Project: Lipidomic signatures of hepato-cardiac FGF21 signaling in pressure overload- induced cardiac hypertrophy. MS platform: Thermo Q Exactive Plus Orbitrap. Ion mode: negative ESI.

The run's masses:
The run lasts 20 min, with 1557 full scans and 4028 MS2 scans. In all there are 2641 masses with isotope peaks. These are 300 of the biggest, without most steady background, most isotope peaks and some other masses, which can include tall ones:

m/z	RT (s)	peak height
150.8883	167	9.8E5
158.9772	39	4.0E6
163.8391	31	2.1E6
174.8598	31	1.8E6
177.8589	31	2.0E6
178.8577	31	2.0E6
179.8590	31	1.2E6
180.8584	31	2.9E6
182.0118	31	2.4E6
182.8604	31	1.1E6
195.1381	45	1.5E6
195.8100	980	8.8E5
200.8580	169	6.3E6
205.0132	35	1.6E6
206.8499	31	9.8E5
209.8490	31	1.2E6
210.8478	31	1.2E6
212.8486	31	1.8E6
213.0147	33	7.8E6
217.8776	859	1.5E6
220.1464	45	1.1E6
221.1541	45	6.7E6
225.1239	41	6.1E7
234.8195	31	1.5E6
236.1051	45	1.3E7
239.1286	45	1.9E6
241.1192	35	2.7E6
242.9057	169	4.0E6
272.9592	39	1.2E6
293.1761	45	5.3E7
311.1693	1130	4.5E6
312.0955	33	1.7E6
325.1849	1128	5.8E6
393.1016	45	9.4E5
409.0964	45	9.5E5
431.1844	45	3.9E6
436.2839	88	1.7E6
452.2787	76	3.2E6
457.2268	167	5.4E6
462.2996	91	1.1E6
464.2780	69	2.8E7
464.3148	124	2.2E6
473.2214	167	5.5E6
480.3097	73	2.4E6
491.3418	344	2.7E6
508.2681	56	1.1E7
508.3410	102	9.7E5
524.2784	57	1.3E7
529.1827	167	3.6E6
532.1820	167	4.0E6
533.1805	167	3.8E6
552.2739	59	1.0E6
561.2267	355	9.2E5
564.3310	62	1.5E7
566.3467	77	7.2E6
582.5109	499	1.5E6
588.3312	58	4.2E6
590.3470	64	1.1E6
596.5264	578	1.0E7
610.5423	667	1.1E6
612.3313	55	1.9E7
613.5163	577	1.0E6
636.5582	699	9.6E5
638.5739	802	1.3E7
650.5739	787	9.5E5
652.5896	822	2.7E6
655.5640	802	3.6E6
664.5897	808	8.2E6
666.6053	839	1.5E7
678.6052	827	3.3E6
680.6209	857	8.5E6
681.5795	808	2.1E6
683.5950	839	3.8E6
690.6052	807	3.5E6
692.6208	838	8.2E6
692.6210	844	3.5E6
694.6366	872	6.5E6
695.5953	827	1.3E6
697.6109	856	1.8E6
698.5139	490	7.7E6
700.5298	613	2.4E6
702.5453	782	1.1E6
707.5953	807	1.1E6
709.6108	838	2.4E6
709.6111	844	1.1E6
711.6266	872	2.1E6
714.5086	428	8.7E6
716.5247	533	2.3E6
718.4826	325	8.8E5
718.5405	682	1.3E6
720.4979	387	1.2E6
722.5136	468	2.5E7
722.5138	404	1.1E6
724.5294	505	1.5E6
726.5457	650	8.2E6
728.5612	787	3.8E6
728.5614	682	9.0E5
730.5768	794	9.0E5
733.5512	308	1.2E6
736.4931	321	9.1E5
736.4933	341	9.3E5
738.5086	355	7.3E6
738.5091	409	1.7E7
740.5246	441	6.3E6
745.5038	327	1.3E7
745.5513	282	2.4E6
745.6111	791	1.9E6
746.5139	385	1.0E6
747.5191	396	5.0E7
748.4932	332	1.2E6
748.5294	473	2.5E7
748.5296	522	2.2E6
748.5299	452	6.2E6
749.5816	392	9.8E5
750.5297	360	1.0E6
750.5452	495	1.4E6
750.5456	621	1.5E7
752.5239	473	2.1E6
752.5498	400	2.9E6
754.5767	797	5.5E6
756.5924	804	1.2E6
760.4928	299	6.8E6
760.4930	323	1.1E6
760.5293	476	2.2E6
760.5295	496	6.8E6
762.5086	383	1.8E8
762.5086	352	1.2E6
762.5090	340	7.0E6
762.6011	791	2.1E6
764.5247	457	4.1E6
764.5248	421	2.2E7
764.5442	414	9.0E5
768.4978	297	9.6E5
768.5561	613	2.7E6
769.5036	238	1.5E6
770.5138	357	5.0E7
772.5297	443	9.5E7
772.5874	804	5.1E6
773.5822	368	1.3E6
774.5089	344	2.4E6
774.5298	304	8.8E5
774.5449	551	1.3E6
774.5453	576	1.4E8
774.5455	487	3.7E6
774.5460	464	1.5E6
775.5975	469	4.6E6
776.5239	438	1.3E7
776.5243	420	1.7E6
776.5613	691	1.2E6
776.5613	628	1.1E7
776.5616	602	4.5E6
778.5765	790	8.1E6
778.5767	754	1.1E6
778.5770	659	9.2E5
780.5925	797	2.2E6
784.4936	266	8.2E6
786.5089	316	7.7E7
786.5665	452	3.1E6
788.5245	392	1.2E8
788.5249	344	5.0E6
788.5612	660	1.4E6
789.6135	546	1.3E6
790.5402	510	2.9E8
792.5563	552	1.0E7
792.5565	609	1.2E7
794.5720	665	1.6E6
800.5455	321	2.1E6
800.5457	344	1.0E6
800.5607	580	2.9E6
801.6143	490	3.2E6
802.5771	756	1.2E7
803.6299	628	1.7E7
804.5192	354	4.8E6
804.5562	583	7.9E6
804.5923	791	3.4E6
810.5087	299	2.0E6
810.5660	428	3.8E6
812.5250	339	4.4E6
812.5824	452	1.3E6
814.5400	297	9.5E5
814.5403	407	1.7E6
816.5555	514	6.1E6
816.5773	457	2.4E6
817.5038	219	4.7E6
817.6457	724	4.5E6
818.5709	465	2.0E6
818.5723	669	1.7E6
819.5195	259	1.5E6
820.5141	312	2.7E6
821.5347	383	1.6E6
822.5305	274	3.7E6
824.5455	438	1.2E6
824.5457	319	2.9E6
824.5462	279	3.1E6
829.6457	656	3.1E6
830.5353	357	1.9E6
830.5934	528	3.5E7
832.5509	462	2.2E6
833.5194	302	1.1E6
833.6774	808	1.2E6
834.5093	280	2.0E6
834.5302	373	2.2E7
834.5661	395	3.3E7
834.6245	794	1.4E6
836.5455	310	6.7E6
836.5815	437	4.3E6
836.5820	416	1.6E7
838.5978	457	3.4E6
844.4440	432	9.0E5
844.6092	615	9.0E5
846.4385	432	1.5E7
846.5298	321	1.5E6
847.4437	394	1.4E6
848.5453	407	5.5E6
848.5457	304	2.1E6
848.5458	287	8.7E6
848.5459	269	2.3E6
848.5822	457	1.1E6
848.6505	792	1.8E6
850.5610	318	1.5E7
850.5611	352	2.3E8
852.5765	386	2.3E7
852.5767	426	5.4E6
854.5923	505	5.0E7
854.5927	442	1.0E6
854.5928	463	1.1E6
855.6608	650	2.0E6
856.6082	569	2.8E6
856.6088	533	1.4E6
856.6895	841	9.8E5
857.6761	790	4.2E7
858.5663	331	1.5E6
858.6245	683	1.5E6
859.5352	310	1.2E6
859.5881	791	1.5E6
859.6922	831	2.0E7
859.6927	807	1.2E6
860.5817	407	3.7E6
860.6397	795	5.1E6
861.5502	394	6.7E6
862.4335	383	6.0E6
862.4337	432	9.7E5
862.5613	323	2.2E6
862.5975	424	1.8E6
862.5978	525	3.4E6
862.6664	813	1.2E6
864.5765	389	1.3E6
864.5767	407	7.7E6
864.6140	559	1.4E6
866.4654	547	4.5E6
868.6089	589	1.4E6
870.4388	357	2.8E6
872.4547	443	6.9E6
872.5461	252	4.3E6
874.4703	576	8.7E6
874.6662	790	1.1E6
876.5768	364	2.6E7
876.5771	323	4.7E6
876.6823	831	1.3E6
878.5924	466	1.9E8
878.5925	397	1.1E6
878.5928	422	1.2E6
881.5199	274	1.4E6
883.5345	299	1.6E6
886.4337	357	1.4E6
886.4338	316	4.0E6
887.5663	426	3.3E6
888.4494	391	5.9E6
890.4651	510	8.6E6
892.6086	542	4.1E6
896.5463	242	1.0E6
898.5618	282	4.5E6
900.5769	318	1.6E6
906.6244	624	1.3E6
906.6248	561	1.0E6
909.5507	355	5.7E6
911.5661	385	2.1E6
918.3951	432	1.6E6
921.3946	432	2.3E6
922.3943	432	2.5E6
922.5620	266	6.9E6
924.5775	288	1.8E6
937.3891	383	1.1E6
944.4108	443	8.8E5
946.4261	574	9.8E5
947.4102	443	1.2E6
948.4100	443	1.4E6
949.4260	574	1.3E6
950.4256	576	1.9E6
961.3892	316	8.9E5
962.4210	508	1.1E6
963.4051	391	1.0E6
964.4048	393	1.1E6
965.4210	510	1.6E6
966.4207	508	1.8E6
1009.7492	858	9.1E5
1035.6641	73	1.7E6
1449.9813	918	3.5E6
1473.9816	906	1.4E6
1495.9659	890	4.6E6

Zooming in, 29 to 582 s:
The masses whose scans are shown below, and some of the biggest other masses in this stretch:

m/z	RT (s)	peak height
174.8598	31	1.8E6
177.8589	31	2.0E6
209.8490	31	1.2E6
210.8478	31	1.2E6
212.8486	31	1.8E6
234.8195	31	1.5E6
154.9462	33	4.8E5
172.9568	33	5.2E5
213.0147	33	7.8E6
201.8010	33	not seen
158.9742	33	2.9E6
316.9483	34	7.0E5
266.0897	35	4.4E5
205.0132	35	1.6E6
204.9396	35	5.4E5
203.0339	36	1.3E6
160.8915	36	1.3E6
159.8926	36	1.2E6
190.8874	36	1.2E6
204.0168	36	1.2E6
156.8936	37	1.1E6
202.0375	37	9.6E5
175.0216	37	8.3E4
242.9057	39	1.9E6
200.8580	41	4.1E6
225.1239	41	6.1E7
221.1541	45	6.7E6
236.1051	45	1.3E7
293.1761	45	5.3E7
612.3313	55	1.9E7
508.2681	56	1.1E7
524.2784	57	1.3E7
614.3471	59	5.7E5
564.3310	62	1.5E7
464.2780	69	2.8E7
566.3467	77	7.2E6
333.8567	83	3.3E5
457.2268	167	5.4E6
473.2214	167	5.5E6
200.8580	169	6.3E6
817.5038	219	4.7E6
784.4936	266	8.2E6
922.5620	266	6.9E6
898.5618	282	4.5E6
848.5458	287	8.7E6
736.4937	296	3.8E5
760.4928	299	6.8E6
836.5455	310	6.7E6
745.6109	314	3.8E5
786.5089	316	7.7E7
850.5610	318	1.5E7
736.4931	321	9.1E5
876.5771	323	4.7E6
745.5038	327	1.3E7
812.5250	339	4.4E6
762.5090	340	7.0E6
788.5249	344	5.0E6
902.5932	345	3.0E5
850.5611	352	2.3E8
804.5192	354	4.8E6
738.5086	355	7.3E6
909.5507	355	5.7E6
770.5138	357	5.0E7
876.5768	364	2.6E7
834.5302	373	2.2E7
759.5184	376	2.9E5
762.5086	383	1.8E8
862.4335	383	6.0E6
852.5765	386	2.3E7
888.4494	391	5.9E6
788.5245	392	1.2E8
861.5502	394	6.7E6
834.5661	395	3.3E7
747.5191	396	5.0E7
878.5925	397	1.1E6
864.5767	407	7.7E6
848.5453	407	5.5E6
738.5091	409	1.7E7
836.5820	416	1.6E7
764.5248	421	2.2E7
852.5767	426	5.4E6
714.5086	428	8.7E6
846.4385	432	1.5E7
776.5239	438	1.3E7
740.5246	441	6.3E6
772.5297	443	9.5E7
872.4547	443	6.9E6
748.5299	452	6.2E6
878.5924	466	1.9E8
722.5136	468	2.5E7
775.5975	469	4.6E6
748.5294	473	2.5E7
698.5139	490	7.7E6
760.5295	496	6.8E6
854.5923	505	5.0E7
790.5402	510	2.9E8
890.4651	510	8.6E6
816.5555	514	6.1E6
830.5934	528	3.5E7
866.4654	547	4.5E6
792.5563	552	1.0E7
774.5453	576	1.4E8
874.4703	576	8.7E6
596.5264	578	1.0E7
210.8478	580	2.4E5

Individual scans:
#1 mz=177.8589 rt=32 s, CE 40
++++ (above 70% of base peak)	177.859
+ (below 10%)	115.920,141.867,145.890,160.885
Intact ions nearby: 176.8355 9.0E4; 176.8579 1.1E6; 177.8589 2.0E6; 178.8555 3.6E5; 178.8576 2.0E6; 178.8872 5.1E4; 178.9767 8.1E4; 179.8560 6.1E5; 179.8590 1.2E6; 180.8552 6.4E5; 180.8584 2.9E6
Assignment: Likely inorganic or metal-containing ion. Estimated probability 0.65.

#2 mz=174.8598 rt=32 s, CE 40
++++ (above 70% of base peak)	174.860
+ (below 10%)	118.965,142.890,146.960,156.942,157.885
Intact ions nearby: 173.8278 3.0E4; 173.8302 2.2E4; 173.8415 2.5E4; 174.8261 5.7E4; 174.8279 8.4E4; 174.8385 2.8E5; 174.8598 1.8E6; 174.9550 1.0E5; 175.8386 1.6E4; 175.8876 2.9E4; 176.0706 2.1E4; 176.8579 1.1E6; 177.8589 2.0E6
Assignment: Likely inorganic or metal-containing ion. Estimated probability 0.80.

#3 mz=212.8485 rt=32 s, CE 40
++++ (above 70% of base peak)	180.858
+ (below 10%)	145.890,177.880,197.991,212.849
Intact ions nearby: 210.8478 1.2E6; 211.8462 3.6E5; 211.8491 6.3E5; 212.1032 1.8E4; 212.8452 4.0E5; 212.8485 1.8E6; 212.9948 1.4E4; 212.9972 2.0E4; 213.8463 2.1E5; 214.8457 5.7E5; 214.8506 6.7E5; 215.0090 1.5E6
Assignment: Likely inorganic or metal-containing ion. Estimated probability 0.80.

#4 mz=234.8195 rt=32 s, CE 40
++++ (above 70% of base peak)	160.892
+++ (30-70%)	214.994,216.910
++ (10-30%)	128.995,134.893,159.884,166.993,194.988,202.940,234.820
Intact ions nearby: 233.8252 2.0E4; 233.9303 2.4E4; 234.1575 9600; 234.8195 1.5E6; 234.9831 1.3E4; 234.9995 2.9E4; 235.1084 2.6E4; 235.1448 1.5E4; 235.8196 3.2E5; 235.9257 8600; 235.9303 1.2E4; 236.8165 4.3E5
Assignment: Likely inorganic or metal-containing ion. Estimated probability 0.80.

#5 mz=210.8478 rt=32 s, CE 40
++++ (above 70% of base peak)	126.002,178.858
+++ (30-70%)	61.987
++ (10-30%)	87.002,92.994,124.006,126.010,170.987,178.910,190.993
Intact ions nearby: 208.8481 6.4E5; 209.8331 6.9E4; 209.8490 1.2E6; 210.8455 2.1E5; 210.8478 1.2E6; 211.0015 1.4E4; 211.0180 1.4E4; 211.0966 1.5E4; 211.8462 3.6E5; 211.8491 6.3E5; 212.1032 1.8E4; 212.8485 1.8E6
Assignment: Likely inorganic or metal-containing ion. A better scan would help confirm this. Estimated probability 0.78.

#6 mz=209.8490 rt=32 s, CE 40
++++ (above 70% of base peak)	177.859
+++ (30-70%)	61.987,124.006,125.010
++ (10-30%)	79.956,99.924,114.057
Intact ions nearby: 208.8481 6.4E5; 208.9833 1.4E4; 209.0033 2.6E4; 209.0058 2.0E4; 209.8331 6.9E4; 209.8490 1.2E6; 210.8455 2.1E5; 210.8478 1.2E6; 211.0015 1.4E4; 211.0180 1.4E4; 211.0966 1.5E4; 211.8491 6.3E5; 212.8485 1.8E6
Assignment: Likely inorganic or metal-containing ion. A better scan would help confirm this. Estimated probability 0.78.

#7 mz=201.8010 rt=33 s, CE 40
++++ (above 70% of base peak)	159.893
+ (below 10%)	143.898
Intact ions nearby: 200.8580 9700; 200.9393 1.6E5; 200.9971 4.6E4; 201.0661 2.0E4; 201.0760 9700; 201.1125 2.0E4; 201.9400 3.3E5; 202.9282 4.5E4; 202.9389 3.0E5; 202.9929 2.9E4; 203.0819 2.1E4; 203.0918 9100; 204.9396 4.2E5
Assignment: Likely inorganic or metal-containing ion. Estimated probability 0.80.

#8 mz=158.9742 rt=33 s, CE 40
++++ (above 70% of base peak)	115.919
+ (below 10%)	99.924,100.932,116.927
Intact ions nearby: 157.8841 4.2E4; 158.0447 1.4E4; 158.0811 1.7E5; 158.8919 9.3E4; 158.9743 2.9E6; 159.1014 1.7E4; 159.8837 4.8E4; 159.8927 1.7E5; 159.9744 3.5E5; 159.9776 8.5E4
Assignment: Likely inorganic or metal-containing ion. Estimated probability 0.80.

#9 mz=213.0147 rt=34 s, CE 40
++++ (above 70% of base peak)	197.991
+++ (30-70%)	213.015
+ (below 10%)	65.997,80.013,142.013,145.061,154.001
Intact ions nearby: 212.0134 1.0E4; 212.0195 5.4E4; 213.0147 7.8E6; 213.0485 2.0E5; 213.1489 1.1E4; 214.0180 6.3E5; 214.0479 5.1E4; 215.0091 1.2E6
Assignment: Tentative composition C7H5N2O6-. Estimated probability 0.67.

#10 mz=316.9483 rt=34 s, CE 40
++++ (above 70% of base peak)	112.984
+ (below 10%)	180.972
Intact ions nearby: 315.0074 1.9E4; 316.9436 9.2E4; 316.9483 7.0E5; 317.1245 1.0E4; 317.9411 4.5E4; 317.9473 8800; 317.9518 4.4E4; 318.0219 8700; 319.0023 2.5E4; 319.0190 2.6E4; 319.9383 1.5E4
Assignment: Likely inorganic or metal-containing ion. Estimated probability 0.80.

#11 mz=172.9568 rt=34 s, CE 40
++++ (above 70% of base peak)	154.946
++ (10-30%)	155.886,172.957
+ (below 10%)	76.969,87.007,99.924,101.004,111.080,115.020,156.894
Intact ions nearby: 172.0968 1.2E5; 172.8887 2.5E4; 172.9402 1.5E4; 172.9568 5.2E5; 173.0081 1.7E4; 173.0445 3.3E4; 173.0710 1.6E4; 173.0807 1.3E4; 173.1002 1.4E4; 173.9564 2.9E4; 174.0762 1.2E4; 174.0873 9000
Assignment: Likely inorganic or metal-containing ion. Estimated probability 0.80.

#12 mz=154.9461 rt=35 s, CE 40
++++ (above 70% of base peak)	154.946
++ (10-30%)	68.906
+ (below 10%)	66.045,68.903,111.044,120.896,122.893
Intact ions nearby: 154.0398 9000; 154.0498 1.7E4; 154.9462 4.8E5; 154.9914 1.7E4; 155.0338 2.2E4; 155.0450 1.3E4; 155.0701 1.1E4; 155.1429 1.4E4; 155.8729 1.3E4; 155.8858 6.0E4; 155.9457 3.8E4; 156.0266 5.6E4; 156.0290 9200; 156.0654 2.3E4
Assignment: Likely inorganic or metal-containing ion. Estimated probability 0.65.

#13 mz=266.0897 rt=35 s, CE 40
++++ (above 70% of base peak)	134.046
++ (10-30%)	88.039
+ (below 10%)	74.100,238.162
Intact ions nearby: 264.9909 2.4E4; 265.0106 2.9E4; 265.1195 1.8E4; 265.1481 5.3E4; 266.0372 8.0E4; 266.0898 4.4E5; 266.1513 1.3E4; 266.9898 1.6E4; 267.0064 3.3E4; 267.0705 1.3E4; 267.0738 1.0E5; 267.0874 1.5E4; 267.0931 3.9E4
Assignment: C10H12N5O4-; most likely C10H13N5O4 as [M-H]-. No structure assigned. Estimated probability 0.83.
Ranked candidates for C10H13N5O4 [M-H]-: Adenosine, Nc1ncnc2c1ncn2C1OC(CO)C(O)C1O (32%); 2-(hydroxymethyl)-5-(2-imino-1H-purin-9-yl)oxolane-3,4-diol, N=c1nc2c(c[nH]1)ncn2C1OC(CO)C(O)C1O (8%); Nc1nncc2c1ncn2C1OC(CO)C(O)C1O (5%); not listed (55%)
Peaks: m/z 134.046 C4H8NO4-

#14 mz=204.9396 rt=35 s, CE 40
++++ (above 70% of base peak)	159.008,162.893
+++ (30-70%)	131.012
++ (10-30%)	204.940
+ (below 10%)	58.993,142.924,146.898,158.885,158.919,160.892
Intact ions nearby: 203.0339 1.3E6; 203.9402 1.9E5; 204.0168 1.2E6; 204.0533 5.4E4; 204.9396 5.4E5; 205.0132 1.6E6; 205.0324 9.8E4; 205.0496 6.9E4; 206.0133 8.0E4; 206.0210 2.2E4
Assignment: Likely inorganic or metal-containing ion. A better scan would help confirm this. Estimated probability 0.78. The spectrum may be mixed.

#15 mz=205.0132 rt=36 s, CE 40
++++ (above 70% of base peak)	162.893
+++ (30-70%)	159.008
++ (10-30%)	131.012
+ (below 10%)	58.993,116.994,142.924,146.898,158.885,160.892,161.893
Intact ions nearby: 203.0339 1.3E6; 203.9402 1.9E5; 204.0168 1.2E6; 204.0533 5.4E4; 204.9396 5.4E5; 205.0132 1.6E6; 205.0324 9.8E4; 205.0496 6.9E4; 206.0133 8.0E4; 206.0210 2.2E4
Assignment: Precursor loses CH2O2 to 159.008, C2H2O3 to 131.012.

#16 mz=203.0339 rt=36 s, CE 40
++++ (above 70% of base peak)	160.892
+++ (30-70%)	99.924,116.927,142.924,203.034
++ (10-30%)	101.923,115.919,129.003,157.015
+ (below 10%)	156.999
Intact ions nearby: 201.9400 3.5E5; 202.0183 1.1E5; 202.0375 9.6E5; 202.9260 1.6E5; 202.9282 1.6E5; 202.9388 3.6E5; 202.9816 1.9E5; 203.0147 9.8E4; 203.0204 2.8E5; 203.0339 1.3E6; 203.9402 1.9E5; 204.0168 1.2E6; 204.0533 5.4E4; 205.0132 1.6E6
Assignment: Likely inorganic or metal-containing ion. Estimated probability 0.80. The spectrum may be mixed.

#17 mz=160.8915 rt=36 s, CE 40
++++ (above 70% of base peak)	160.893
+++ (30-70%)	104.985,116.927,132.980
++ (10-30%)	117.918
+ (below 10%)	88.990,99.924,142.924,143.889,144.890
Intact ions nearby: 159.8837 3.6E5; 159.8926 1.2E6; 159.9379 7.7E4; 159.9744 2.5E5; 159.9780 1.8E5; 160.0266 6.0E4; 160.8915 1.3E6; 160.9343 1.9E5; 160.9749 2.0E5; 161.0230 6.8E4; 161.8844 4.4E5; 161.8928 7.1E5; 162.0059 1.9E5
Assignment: Likely inorganic or metal-containing ion. Estimated probability 0.80.

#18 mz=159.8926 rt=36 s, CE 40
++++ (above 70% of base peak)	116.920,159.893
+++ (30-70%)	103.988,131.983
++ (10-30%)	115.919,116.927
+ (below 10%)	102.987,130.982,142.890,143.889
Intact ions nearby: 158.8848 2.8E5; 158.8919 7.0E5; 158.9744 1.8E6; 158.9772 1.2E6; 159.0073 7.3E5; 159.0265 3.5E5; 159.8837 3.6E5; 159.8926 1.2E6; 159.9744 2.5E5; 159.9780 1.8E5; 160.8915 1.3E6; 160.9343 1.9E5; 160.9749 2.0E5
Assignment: Likely inorganic or metal-containing ion. Estimated probability 0.80.

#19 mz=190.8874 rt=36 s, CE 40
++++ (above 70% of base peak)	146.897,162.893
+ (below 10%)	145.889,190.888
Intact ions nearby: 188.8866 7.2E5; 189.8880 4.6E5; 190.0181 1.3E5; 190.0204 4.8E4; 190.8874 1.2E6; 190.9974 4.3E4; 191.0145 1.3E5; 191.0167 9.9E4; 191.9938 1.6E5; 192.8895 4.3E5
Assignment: Likely inorganic or metal-containing ion. Estimated probability 0.80.

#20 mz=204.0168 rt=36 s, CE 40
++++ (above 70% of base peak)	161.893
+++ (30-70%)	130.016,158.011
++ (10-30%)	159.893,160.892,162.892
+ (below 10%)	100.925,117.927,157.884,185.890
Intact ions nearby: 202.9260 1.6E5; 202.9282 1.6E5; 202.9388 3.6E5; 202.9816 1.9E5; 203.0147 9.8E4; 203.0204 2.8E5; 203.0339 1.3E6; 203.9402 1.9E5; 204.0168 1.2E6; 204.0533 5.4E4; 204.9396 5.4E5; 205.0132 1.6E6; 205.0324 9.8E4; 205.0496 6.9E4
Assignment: Likely inorganic or metal-containing ion. Estimated probability 0.80.

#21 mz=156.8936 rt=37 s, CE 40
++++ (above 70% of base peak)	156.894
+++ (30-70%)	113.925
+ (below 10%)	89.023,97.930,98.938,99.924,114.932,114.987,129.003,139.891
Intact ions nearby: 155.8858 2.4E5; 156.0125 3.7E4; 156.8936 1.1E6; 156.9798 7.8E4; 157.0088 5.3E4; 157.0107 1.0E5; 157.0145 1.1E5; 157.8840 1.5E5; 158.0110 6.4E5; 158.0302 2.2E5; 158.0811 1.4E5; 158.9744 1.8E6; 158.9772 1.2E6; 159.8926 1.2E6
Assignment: Likely inorganic or metal-containing ion. Estimated probability 0.80.

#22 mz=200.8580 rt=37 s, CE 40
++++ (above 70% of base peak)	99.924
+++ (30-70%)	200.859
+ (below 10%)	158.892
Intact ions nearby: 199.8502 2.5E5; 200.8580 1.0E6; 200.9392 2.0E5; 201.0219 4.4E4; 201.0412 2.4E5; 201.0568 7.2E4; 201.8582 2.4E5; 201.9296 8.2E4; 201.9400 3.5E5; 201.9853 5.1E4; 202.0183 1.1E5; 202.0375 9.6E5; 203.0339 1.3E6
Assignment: Likely inorganic or metal-containing ion. Estimated probability 0.80.

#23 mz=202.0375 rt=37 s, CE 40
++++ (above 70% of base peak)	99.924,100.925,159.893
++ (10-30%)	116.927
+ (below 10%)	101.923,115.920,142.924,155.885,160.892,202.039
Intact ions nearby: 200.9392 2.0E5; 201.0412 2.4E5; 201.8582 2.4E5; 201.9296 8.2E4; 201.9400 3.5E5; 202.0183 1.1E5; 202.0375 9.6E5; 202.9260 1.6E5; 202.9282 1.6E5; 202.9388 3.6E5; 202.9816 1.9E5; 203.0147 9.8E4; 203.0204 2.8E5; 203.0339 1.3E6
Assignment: Likely inorganic or metal-containing ion. Estimated probability 0.80.

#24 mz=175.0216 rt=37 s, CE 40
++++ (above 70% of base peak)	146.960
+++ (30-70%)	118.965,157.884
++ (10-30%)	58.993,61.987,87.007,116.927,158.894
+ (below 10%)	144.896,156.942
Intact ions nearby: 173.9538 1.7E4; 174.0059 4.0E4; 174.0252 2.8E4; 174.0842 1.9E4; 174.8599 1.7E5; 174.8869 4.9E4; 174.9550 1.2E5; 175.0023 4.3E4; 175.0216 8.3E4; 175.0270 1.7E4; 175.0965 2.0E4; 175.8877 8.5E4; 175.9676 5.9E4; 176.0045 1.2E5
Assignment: Likely inorganic or metal-containing ion. Estimated probability 0.80. The spectrum may be mixed.

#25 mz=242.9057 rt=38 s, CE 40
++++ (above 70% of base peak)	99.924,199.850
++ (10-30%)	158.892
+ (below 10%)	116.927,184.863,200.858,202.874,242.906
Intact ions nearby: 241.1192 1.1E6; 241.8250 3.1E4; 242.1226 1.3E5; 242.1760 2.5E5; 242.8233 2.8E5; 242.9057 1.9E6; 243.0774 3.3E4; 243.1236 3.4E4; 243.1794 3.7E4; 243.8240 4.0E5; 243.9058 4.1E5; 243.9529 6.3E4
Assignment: Likely inorganic or metal-containing ion. Estimated probability 0.80.

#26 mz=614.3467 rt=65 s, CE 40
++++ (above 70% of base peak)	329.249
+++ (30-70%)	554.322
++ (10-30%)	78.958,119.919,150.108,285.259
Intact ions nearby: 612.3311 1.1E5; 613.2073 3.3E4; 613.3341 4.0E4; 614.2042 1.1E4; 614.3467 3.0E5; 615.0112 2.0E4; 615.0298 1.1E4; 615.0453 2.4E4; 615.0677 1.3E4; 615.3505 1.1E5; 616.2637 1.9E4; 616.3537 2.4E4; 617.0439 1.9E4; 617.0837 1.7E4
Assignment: Tentatively the lipid LPC 22:5 (C30H52NO7P, [M+HCOO]-). A better scan would help confirm this. Estimated probability 0.67.
Peaks: m/z 329.249 C22H33O2-; m/z 285.259 C21H33-

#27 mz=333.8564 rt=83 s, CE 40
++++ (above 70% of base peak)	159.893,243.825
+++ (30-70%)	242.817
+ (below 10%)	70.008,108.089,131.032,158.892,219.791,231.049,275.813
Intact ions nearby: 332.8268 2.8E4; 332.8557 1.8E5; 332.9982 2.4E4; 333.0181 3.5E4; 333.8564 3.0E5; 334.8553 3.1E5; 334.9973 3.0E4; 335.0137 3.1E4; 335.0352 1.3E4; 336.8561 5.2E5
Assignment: Likely inorganic or metal-containing ion. Estimated probability 0.80.

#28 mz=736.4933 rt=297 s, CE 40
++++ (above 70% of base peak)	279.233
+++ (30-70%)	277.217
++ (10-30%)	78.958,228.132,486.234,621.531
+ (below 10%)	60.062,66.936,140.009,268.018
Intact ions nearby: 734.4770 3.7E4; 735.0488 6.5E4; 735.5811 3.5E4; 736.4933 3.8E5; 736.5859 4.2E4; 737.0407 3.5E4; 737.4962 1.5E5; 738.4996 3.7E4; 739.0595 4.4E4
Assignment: Tentatively the lipid PE 36:5 (C41H72NO8P, [M-H]-). Estimated probability 0.50.
Peaks: m/z 279.233 C18H31O2-; m/z 277.217 C18H29O2-

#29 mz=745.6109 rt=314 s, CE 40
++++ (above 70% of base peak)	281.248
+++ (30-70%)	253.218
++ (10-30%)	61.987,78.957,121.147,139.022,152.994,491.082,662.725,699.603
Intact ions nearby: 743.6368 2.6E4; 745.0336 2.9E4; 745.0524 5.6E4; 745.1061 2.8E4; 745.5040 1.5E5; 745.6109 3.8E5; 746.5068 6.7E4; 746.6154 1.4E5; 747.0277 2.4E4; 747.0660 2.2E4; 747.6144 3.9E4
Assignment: Tentative formulas, best first: C45H81N2O6- 0.80. If C45H81N2O6-: assigned ions: 699.603 C44H79N2O4-, 281.248 C18H33O2-, 253.218 C16H29O2-. Precursor loses CH2O2 to 699.603.

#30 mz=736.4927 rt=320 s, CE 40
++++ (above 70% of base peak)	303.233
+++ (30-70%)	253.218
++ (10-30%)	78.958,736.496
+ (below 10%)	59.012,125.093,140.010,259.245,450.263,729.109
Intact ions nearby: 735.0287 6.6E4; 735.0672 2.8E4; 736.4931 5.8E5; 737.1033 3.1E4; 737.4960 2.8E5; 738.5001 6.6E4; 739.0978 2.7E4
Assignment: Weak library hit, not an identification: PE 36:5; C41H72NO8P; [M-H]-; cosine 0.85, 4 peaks.

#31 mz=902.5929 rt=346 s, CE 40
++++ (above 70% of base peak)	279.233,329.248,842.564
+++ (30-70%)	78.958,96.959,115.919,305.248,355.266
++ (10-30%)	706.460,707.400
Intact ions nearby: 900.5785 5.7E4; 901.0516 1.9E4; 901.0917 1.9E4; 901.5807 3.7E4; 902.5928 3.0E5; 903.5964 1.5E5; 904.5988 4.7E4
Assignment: C51H85NO10P-; most likely C50H84NO8P as [M+HCOO]-. No structure assigned.

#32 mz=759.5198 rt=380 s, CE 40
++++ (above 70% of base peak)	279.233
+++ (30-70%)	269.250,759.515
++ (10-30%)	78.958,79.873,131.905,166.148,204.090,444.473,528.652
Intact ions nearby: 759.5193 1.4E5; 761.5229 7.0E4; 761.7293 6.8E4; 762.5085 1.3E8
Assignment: C41H76O10P-; most likely C41H77O10P as [M-H]-. No structure assigned.

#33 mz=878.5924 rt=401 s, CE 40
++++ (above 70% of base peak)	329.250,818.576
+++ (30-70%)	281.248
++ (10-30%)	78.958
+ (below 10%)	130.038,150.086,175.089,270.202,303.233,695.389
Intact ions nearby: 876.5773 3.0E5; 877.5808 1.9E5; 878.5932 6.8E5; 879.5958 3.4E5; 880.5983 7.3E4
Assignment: The ion is C49H85NO10P-.

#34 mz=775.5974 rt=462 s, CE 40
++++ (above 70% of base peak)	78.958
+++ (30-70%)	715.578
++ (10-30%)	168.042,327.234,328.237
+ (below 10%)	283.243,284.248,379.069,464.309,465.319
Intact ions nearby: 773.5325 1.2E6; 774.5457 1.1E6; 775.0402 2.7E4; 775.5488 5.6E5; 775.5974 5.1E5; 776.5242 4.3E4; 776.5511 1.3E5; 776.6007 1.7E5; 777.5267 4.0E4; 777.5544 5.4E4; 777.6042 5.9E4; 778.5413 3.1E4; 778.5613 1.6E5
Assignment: The ion is C42H84N2O8P-. The spectrum may be mixed.

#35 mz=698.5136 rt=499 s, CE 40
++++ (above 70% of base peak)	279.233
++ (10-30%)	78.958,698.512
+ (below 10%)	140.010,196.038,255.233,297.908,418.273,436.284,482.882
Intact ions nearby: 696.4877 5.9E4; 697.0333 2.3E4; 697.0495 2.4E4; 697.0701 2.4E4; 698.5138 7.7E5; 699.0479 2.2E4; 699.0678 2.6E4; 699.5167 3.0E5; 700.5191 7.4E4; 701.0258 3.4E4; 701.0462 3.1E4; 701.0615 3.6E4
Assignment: Tentative formulas, best first: C39H73NO7P- 0.94. The first would be C39H74NO7P as [M-H]-. If C39H73NO7P-: assigned product ions: 436.284 C21H43NO6P-, 279.233 C18H31O2-.

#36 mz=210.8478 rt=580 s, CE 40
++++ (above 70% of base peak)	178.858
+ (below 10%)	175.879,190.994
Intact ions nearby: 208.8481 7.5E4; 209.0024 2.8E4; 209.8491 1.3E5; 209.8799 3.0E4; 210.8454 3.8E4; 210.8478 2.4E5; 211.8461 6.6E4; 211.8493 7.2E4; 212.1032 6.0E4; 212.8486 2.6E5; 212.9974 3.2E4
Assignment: Likely inorganic or metal-containing ion. Estimated probability 0.80.

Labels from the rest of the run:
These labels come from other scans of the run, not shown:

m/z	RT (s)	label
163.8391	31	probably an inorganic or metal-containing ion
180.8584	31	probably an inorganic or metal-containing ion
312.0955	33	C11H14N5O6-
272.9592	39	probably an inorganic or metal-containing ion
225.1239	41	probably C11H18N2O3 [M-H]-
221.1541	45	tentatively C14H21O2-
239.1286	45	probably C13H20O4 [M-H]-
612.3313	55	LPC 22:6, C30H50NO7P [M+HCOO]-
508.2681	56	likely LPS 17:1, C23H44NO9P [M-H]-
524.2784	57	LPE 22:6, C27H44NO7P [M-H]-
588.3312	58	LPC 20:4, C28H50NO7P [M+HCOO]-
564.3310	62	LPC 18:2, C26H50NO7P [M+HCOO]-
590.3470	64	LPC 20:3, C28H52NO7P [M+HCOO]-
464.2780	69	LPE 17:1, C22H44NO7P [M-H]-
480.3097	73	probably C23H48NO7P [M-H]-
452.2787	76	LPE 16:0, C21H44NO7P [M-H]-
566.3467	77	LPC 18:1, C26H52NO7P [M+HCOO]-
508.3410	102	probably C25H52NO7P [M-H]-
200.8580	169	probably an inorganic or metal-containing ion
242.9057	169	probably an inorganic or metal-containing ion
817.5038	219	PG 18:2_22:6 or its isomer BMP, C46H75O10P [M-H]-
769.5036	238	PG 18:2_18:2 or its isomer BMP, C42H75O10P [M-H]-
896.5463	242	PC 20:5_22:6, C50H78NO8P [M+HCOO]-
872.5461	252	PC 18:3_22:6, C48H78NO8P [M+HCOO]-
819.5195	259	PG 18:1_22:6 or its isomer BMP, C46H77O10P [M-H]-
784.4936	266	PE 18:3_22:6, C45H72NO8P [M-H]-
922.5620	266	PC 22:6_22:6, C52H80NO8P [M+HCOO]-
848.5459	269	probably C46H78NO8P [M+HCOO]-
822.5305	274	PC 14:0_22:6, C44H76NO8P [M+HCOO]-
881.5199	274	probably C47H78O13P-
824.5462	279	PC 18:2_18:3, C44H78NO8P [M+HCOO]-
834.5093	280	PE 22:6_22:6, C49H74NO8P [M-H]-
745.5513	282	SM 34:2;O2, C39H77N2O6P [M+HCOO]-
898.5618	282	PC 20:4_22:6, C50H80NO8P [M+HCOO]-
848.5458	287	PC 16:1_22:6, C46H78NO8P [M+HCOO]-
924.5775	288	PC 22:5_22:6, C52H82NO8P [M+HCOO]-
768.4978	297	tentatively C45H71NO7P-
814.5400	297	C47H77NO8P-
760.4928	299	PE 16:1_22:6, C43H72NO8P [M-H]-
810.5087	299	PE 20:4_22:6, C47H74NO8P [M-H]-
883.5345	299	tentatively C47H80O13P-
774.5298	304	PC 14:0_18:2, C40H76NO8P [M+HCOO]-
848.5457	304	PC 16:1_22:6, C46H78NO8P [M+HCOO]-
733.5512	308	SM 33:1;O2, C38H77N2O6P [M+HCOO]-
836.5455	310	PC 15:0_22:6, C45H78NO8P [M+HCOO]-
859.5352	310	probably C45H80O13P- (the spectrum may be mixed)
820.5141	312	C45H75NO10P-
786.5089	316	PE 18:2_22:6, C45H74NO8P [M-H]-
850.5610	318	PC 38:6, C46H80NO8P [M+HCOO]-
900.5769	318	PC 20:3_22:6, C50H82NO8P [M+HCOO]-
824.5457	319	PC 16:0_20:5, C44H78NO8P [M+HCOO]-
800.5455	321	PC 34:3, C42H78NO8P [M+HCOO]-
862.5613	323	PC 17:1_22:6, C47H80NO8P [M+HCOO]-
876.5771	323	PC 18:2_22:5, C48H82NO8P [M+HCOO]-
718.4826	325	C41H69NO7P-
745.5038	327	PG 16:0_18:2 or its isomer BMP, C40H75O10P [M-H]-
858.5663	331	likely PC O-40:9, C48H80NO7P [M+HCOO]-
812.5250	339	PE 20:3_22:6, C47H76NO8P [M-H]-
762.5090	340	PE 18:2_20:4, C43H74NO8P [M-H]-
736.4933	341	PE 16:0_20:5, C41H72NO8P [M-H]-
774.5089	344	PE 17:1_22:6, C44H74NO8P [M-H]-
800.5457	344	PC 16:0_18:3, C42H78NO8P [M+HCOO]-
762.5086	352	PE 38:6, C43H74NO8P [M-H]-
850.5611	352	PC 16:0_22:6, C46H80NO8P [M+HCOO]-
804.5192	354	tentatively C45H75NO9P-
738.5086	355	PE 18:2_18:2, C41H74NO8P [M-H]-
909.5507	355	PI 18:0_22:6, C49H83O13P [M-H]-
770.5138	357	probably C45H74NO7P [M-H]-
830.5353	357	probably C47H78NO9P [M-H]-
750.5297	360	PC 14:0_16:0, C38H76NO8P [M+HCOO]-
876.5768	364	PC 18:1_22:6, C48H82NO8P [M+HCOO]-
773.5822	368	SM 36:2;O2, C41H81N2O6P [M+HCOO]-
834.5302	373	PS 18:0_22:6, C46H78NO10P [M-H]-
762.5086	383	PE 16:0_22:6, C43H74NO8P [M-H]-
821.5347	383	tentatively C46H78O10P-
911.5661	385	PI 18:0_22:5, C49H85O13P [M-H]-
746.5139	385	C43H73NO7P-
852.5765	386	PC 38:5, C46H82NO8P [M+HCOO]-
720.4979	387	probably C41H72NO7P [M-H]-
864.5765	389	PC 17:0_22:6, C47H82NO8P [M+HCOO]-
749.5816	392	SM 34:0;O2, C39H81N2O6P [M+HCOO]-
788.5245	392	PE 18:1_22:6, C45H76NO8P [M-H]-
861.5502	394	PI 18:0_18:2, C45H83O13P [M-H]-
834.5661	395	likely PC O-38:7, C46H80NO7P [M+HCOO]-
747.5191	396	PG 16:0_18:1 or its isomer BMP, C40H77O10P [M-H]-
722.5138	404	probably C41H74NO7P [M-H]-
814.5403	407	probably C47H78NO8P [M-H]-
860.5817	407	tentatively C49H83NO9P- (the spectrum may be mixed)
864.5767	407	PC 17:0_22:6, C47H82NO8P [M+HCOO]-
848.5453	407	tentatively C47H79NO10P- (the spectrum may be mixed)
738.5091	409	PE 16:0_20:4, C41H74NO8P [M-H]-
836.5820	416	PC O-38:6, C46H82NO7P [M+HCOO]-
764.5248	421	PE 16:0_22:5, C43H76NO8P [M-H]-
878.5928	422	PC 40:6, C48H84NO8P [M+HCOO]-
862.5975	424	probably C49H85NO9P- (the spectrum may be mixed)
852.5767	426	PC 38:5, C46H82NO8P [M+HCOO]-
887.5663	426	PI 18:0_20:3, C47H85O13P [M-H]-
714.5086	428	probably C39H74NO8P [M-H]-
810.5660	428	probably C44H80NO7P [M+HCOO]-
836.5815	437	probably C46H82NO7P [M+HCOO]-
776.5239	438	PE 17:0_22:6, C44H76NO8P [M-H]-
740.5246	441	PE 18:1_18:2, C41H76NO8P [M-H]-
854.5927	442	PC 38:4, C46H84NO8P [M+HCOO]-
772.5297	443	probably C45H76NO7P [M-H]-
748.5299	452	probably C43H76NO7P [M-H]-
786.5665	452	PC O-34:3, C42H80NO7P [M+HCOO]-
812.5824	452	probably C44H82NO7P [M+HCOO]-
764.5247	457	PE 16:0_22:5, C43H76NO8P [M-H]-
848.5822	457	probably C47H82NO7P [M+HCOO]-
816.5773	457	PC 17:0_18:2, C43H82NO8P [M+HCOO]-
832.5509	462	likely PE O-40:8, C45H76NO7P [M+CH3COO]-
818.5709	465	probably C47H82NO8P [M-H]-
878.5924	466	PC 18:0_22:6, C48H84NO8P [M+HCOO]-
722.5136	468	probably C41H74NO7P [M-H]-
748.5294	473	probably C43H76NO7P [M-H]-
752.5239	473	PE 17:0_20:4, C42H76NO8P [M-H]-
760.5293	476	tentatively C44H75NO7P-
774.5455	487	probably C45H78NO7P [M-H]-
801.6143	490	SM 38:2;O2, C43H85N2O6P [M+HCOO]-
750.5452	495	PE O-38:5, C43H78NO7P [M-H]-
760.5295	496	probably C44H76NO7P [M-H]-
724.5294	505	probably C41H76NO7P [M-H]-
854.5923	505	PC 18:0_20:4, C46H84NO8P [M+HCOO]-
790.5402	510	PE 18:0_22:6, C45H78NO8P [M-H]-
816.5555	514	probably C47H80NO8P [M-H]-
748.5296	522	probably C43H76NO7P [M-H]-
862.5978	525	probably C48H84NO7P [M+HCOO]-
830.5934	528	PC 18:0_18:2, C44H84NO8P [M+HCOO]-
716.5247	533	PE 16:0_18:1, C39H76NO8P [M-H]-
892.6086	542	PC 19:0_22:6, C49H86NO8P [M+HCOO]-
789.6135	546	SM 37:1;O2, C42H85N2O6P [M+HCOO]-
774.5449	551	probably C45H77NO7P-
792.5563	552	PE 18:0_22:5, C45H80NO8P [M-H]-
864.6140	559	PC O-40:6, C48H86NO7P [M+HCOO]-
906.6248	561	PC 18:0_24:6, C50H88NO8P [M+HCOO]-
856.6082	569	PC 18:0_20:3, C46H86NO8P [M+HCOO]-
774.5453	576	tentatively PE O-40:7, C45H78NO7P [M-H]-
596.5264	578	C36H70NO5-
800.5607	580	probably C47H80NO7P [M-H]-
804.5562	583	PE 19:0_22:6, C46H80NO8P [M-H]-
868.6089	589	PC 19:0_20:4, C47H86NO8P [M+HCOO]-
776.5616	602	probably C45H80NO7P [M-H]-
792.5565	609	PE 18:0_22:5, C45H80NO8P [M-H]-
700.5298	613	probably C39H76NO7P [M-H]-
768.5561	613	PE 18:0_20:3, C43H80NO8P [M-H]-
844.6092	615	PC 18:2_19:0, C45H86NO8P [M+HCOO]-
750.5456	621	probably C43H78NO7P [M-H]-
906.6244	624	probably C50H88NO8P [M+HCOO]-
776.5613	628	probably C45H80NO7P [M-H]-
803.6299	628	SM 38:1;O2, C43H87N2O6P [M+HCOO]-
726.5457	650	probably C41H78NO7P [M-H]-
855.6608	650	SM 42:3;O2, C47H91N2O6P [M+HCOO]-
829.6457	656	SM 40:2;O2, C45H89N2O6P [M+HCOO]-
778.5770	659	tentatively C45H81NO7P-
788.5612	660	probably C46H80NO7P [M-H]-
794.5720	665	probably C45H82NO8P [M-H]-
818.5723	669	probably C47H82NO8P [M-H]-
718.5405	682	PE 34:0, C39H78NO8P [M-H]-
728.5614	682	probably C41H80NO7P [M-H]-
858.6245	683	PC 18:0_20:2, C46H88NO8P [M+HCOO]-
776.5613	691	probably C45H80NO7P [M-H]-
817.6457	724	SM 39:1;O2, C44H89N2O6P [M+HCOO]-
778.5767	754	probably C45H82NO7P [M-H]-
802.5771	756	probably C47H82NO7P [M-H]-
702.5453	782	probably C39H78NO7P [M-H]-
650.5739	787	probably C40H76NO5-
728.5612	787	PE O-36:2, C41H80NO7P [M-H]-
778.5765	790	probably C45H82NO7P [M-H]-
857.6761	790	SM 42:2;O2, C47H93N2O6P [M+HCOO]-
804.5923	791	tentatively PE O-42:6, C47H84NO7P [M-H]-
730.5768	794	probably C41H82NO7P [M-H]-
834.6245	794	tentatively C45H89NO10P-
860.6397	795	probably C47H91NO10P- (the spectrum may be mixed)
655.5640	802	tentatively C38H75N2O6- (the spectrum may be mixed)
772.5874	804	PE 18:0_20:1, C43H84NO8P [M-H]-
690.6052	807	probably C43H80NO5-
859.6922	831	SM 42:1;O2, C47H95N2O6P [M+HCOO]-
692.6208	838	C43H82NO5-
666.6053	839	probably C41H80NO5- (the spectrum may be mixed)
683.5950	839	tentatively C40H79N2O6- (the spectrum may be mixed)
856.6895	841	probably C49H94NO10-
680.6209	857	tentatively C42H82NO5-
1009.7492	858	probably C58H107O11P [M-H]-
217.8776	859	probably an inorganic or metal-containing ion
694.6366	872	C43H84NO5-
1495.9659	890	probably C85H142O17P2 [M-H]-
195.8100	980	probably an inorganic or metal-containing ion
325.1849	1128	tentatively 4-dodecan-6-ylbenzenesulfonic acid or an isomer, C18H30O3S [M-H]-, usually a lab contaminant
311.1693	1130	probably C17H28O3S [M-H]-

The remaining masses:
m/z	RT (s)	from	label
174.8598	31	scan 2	probably an inorganic or metal-containing ion
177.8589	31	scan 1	probably an inorganic or metal-containing ion
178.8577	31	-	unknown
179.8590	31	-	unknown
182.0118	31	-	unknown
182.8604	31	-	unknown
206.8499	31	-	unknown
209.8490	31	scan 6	probably an inorganic or metal-containing ion
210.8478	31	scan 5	probably an inorganic or metal-containing ion
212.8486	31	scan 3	probably an inorganic or metal-containing ion
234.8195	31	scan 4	probably an inorganic or metal-containing ion
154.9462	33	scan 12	probably an inorganic or metal-containing ion
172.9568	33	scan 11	probably an inorganic or metal-containing ion
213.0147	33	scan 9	tentatively C7H5N2O6-
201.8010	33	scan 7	probably an inorganic or metal-containing ion (not in the survey scan, so doubtful)
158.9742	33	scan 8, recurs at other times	probably an inorganic or metal-containing ion (perhaps background, or a peak's tail)
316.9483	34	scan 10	probably an inorganic or metal-containing ion
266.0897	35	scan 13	probably C10H13N5O4 [M-H]-
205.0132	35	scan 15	unknown
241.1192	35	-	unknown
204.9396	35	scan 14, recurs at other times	probably an inorganic or metal-containing ion (perhaps background, or a peak's tail)
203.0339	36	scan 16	probably an inorganic or metal-containing ion
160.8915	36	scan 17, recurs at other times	probably an inorganic or metal-containing ion (perhaps background, or a peak's tail)
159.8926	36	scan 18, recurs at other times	probably an inorganic or metal-containing ion (perhaps background, or a peak's tail)
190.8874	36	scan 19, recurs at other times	probably an inorganic or metal-containing ion (perhaps background, or a peak's tail)
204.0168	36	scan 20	probably an inorganic or metal-containing ion
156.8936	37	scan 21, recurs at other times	probably an inorganic or metal-containing ion (perhaps background, or a peak's tail)
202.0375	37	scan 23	probably an inorganic or metal-containing ion
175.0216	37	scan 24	probably an inorganic or metal-containing ion
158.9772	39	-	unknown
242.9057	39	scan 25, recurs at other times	probably an inorganic or metal-containing ion (perhaps background, or a peak's tail)
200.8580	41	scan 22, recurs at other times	probably an inorganic or metal-containing ion (perhaps background, or a peak's tail)
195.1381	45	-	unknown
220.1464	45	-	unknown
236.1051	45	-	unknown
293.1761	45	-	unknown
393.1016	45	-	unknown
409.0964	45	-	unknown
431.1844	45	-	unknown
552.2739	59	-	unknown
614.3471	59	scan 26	tentatively LPC 22:5, C30H52NO7P [M+HCOO]-
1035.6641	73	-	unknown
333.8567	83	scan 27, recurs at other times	probably an inorganic or metal-containing ion (perhaps background, or a peak's tail)
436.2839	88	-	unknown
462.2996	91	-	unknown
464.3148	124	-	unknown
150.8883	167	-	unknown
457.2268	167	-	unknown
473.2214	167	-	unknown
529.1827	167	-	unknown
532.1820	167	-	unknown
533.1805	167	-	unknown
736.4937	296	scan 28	tentatively PE 36:5, C41H72NO8P [M-H]-
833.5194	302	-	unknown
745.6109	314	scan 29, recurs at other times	unknown (perhaps background, or a peak's tail)
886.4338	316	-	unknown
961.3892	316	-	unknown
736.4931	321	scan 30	unknown
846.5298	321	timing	probably [M-H+HCOONa]- of the molecule that gives 824.5457 (PC 16:0_20:5)
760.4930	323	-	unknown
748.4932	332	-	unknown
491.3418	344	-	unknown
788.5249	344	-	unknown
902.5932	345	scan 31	probably C50H84NO8P [M+HCOO]-
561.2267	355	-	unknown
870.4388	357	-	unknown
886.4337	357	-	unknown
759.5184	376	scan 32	probably C41H77O10P [M-H]-
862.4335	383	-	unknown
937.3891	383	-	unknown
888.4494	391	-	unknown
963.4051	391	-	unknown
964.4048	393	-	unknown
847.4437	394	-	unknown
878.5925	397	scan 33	probably C49H85NO10P-
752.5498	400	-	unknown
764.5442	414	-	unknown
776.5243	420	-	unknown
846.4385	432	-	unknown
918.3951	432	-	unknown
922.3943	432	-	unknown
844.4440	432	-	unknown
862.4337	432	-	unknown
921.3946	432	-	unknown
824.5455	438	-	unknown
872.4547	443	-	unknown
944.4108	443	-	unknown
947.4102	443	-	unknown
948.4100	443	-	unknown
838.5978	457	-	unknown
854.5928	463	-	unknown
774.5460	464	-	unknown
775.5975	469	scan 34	probably C42H84N2O8P- (the spectrum may be mixed)
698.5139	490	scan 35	unknown
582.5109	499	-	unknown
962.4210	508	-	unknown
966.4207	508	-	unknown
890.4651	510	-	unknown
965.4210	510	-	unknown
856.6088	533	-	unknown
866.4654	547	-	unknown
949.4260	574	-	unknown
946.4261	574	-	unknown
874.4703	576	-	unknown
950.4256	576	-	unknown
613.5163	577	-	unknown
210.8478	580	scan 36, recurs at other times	probably an inorganic or metal-containing ion (perhaps background, or a peak's tail)
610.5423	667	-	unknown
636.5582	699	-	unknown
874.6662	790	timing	probably [M+NO3]- of the molecule that gives 857.6761 (SM 42:2;O2)
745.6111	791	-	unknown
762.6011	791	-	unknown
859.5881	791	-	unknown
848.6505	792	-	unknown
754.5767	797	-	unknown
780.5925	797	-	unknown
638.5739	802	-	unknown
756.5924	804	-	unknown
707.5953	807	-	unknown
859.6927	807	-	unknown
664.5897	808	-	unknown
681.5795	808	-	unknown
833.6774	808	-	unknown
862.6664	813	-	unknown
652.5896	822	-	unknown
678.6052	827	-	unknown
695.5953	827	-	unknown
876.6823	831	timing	probably [M+NO3]- of the molecule that gives 859.6922 (SM 42:1;O2)
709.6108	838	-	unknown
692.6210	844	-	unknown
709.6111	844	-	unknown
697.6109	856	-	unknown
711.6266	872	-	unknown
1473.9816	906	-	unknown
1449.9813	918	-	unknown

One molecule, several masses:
- At 319 s, 2 masses probably come from one molecule, PC 16:0_20:5 (C44H78NO8P): 824.5457 [M+HCOO]- and 846.5298 [M-H+HCOONa]-.
- At 790 s, 2 masses probably come from one molecule, SM 42:2;O2 (C47H93N2O6P): 857.6761 [M+HCOO]- and 874.6662 [M+NO3]-.
- At 831 s, 2 masses probably come from one molecule, SM 42:1;O2 (C47H95N2O6P): 859.6922 [M+HCOO]- and 876.6823 [M+NO3]-.